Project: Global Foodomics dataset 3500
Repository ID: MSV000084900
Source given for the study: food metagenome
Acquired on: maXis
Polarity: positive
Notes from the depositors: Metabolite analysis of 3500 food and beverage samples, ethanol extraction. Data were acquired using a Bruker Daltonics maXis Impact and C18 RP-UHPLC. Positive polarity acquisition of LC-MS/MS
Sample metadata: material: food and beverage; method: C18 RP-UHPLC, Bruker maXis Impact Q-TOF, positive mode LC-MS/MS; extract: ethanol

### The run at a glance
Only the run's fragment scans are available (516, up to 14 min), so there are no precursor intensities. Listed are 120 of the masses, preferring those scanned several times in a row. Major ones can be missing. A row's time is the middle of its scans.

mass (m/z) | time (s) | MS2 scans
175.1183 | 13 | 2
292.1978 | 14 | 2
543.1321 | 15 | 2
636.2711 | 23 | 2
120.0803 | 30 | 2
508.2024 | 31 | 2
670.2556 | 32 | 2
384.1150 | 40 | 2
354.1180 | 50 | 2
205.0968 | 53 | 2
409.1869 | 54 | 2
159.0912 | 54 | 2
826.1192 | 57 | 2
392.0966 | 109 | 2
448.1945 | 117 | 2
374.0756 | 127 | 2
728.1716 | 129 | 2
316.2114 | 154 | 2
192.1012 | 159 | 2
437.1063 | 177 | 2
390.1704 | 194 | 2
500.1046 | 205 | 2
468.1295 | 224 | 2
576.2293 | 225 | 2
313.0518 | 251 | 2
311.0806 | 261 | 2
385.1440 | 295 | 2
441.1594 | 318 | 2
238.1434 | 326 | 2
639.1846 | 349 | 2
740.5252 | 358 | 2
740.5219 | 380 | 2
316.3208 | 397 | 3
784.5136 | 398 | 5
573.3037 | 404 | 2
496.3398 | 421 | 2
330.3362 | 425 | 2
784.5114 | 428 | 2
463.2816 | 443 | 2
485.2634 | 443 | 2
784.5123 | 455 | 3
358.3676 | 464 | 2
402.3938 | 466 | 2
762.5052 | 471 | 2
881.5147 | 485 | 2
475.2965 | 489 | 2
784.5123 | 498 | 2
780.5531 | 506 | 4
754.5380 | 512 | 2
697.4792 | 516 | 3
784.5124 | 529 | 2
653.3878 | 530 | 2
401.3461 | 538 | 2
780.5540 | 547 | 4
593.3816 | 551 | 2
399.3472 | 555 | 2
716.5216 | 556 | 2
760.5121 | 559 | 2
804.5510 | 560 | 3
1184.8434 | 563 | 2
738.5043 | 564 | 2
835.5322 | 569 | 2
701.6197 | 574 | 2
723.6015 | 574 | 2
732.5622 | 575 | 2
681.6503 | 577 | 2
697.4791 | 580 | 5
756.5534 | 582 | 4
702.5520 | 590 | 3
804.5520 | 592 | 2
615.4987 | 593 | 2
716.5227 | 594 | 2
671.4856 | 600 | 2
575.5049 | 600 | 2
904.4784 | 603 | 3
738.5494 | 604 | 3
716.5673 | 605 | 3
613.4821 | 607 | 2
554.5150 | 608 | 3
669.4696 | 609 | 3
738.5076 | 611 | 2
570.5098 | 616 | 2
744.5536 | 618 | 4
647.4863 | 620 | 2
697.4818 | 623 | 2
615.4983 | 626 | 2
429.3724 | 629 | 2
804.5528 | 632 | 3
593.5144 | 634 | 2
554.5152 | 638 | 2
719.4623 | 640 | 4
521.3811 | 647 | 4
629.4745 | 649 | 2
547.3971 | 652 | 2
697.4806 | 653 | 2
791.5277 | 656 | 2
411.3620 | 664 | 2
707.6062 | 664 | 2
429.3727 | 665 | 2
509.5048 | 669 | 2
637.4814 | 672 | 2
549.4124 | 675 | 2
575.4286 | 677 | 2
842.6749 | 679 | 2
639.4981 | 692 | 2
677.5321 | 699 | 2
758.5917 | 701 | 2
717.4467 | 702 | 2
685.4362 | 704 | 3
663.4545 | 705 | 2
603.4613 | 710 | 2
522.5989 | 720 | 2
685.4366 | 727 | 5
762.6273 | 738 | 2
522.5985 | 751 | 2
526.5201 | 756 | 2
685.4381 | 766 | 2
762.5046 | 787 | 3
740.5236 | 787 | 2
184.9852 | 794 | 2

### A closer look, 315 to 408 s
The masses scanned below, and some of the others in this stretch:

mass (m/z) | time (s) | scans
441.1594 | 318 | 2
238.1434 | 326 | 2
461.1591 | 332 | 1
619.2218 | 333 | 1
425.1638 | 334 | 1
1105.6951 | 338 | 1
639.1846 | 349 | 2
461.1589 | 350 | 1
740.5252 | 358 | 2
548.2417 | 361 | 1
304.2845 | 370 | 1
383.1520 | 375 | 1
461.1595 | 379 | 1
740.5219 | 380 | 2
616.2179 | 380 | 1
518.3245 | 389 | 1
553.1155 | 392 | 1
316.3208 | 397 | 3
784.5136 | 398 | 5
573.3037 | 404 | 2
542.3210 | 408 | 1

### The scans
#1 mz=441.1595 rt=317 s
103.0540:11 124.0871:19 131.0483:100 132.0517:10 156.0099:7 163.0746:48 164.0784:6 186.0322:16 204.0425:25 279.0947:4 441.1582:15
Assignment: Likely formula C22H24N4O4S ([M+H]+, ion C22H25N4O4S+). Estimated probability 0.95. Likely class: Benzene and substituted derivatives.
Peaks: 441.1582 = C22H25N4O4S+ precursor; 279.0947 = C17H15N2S+; 186.0322 = C6H8N3O2S+; 163.0746 = C10H11O2+; 131.0483 = C9H7O+; 124.0871 = C6H10N3+; 103.0540 = C8H7+
Candidates for C22H24N4O4S [M+H]+, with the chance of each: COc1cc(C=CCNc2ccc(S(=O)(=O)Nc3nc(C)cc(C)n3)cc2)ccc1O (in silico), p=0.21; not listed, p=0.79

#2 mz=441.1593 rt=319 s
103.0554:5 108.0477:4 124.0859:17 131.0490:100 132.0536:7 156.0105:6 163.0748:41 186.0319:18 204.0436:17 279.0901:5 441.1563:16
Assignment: Likely formula C22H24N4O4S ([M+H]+, ion C22H25N4O4S+). Estimated probability 0.95. Likely class: Benzene and substituted derivatives.
Peaks: 441.1563 = C22H25N4O4S+ precursor; 186.0319 = C6H8N3O2S+; 163.0748 = C10H11O2+; 156.0105 = C6H6NO2S+; 131.0490 = C9H7O+; 124.0859 = C6H10N3+
Candidates for C22H24N4O4S [M+H]+, with the chance of each: COc1cc(C=CCNc2ccc(S(=O)(=O)Nc3nc(C)cc(C)n3)cc2)ccc1O (in silico), p=0.21; not listed, p=0.79

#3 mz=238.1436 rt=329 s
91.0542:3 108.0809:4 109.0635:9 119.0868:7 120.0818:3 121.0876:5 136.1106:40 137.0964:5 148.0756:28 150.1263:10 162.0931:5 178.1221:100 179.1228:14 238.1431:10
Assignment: Likely formula C13H19NO3 ([M+H]+, ion C13H20NO3+). This scan alone may not settle the call. Estimated probability 0.82.
Peaks: 238.1431 = C13H20NO3+ precursor; 178.1221 = C11H16NO+ loss of C2H4O2; 150.1263 = C10H16N+ loss of C3H4O3; 148.0756 = C9H10NO+ loss of C4H10O2; 137.0964 = C9H13O+; 109.0635 = C7H9O+

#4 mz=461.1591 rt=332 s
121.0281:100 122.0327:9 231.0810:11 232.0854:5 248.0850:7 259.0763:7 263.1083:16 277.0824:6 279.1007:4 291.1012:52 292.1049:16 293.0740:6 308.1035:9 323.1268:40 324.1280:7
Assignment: Likely formula C27H24O7 ([M+H]+, ion C27H25O7+). This scan alone may not settle the call. Estimated probability 0.70.
Peaks: 323.1268 = C20H19O4+; 291.1012 = C19H15O3+; 279.1007 = C18H15O3+; 121.0281 = C7H5O2+

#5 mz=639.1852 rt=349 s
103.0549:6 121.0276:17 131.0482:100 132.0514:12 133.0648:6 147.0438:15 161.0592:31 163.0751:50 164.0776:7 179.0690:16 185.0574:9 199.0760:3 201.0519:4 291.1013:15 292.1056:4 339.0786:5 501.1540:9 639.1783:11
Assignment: Likely formula C34H32O11 ([M+Na]+, ion C34H32NaO11+). Estimated probability 0.97. Likely class: Furanoid lignans.
Peaks: 639.1783 = C34H32NaO11+ precursor; 501.1540 = C29H25O8+; 291.1013 = C19H15O3+; 201.0519 = C10H10NaO3+; 185.0574 = C10H10NaO2+; 179.0690 = C10H11O3+; 163.0751 = C10H11O2+; 161.0592 = C10H9O2+; 147.0438 = C9H7O2+; 133.0648 = C9H9O+; 131.0482 = C9H7O+; 121.0276 = C7H5O2+; 103.0549 = C8H7+
Candidates for C34H32O11 [M+Na]+, with the chance of each: COc1cc(C(O)C(COC(=O)c2ccc(O)cc2)Oc2ccc(C=CCOC(=O)c3ccc(O)cc3)cc2OC)ccc1O (in silico), p=0.16; COc1ccc(C(O)C(COC(=O)c2ccc(O)cc2)Oc2ccc(C=CCOC(=O)c3ccc(O)cc3)cc2OC)cc1O (in silico), p=0.08; not listed, p=0.76

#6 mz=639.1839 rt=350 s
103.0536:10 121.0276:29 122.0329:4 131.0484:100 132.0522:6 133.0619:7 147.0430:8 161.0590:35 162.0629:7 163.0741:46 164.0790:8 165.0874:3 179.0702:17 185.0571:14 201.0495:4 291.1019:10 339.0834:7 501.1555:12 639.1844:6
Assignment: Likely formula C34H32O11 ([M+Na]+, ion C34H32NaO11+). Estimated probability 0.97. Likely class: Furanoid lignans.
Peaks: 639.1844 = C34H32NaO11+ precursor; 339.0834 = C17H16NaO6+; 291.1019 = C19H15O3+; 185.0571 = C10H10NaO2+; 179.0702 = C10H11O3+; 163.0741 = C10H11O2+; 161.0590 = C10H9O2+; 147.0430 = C9H7O2+; 133.0619 = C7H10NaO+; 131.0484 = C9H7O+; 121.0276 = C7H5O2+; 103.0536 = C8H7+
Candidates for C34H32O11 [M+Na]+, with the chance of each: COc1cc(C(O)C(COC(=O)c2ccc(O)cc2)Oc2ccc(C=CCOC(=O)c3ccc(O)cc3)cc2OC)ccc1O (in silico), p=0.16; COc1ccc(C(O)C(COC(=O)c2ccc(O)cc2)Oc2ccc(C=CCOC(=O)c3ccc(O)cc3)cc2OC)cc1O (in silico), p=0.08; not listed, p=0.76

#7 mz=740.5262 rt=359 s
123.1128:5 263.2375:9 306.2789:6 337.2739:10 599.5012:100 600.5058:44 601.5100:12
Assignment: Level 3: PE 36:4 | C41H74NO8P | [M+H]+. Sum composition; the individual chains are not resolved.
Peaks: 599.5012 = C39H67O4+; 337.2739 = C21H37O3+; 306.2789 = C20H36NO+

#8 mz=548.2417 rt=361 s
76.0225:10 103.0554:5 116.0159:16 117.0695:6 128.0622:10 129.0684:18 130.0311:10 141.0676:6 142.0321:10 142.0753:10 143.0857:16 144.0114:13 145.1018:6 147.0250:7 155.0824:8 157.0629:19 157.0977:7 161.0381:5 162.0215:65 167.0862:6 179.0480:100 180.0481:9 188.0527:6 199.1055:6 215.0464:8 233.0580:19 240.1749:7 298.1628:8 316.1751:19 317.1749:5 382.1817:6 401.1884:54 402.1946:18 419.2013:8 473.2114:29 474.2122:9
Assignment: Likely formula C27H37N3O7S ([M+H]+, ion C27H38N3O7S+). Estimated probability 0.84. Likely class: Carboxylic acids and derivatives.
Peaks: 401.1884 = C22H29N2O3S+; 382.1817 = C23H28NO2S+; 317.1749 = C19H25O4+; 316.1751 = C15H26NO6+; 240.1749 = C17H22N+; 188.0527 = C11H10NS+; 180.0481 = C9H10NOS+; 162.0215 = C5H8NO3S+; 157.0629 = C9H7N3+•; 147.0250 = C9H7S+; 144.0114 = C5H6NO2S+; 143.0857 = C11H11+; 142.0321 = C6H8NOS+; 130.0311 = C5H8NOS+; 117.0695 = C9H9+; 116.0159 = C4H6NOS+
Candidates for C27H37N3O7S [M+H]+, with the chance of each: CCCCCC#CCC#CCC#CCCCC(=O)NC(CCC(=O)NC(CS)C(=O)NCC(=O)O)C(=O)O (in silico), p=0.16; CCCCCCC=CC=CC#CC#CC(CC=O)SCC(NC(=O)CCC(N)C(=O)O)C(=O)NCC(=O)O (in silico), p=0.04; not listed, p=0.80

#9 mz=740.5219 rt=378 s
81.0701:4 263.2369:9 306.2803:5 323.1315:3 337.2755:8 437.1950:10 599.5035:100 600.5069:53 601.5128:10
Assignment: Level 3: PE 36:4 | C41H74NO8P | [M+H]+.
Peaks: 600.5069 = C35H71NO4P+; 599.5035 = C39H67O4+; 263.2369 = C18H31O+; 81.0701 = C6H9+

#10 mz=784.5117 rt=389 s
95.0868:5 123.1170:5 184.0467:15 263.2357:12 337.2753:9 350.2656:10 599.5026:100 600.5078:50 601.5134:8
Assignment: PS 36:4, C42H74NO10P, [M+H]+; phosphatidylserine by its class-specific fragments. Sum composition; the individual chains are not resolved.
Peaks: 600.5078 = C35H71NO4P+; 599.5026 = C39H67O4+; 263.2357 = C18H31O+; 123.1170 = C9H15+

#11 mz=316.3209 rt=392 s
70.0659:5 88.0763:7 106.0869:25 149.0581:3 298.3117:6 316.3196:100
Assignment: The ion is C19H42NO2+. This scan alone may not settle the call. Estimated probability 0.98.
Peaks: 316.3196 = C19H42NO2+ precursor; 106.0869 = C4H12NO2+; 88.0763 = C4H10NO+; 70.0659 = C4H8N+

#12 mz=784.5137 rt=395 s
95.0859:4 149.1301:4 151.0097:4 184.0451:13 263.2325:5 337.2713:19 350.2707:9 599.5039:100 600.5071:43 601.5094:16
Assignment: PS 36:4, C42H74NO10P, [M+H]+; phosphatidylserine by its class-specific fragments. Sum composition; the individual chains are not resolved.
Peaks: 599.5039 = C39H67O4+; 337.2713 = C21H37O3+; 184.0451 = C4H10NO7+; 95.0859 = C7H11+

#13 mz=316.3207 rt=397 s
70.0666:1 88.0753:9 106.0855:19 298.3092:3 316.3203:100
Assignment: The ion is C19H42NO2+. Estimated probability 1.00.
Peaks: 316.3203 = C19H42NO2+ precursor; 298.3092 = C19H40NO+ loss of H2O

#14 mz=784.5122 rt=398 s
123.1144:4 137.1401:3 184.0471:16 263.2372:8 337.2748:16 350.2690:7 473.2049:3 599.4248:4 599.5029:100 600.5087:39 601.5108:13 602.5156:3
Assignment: PS 36:4, C42H74NO10P, [M+H]+; phosphatidylserine by its class-specific fragments. Sum composition; the individual chains are not resolved.
Peaks: 599.5029 = C39H67O4+; 599.4248 = C30H64O9P+; 350.2690 = C21H36NO3+; 337.2748 = C24H35N+•; 263.2372 = C18H31O+

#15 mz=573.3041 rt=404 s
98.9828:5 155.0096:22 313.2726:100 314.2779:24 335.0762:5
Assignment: Likely the lipid LPI 16:0 (C25H49O12P, [M+H]+). Estimated probability 0.89.
Peaks: 313.2726 = C19H37O3+; 155.0096 = C3H8O5P+

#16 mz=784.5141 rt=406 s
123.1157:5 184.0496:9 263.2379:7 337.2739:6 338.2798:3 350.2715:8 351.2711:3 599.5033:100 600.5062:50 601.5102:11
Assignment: [M+H]+ of PS 36:4, C42H74NO10P (rule-based lipid annotation). Only the total of carbons and double bonds is known.
Peaks: 599.5033 = C39H67O4+; 337.2739 = C21H37O3+; 123.1157 = C9H15+

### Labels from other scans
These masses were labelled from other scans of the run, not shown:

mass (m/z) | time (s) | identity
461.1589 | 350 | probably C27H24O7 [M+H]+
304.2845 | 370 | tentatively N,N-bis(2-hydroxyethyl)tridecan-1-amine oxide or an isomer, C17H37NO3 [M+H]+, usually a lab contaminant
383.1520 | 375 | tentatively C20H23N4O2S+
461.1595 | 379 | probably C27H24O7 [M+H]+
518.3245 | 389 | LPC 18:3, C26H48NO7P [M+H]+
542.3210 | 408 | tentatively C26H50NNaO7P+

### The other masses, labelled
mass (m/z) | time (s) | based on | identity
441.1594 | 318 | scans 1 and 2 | probably C22H24N4O4S [M+H]+
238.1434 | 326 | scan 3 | probably C13H19NO3 [M+H]+
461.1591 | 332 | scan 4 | probably C27H24O7 [M+H]+
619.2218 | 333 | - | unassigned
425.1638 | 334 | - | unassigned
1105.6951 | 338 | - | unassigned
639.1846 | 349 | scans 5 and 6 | probably C34H32O11 [M+Na]+
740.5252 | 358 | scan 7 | PE 36:4, C41H74NO8P [M+H]+
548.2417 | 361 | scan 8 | probably C27H37N3O7S [M+H]+
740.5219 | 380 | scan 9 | PE 36:4, C41H74NO8P [M+H]+
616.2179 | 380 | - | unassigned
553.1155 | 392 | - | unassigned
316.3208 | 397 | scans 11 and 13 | probably C19H42NO2+
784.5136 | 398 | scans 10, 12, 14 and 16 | PS 36:4, C42H74NO10P [M+H]+
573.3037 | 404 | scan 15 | likely LPI 16:0, C25H49O12P [M+H]+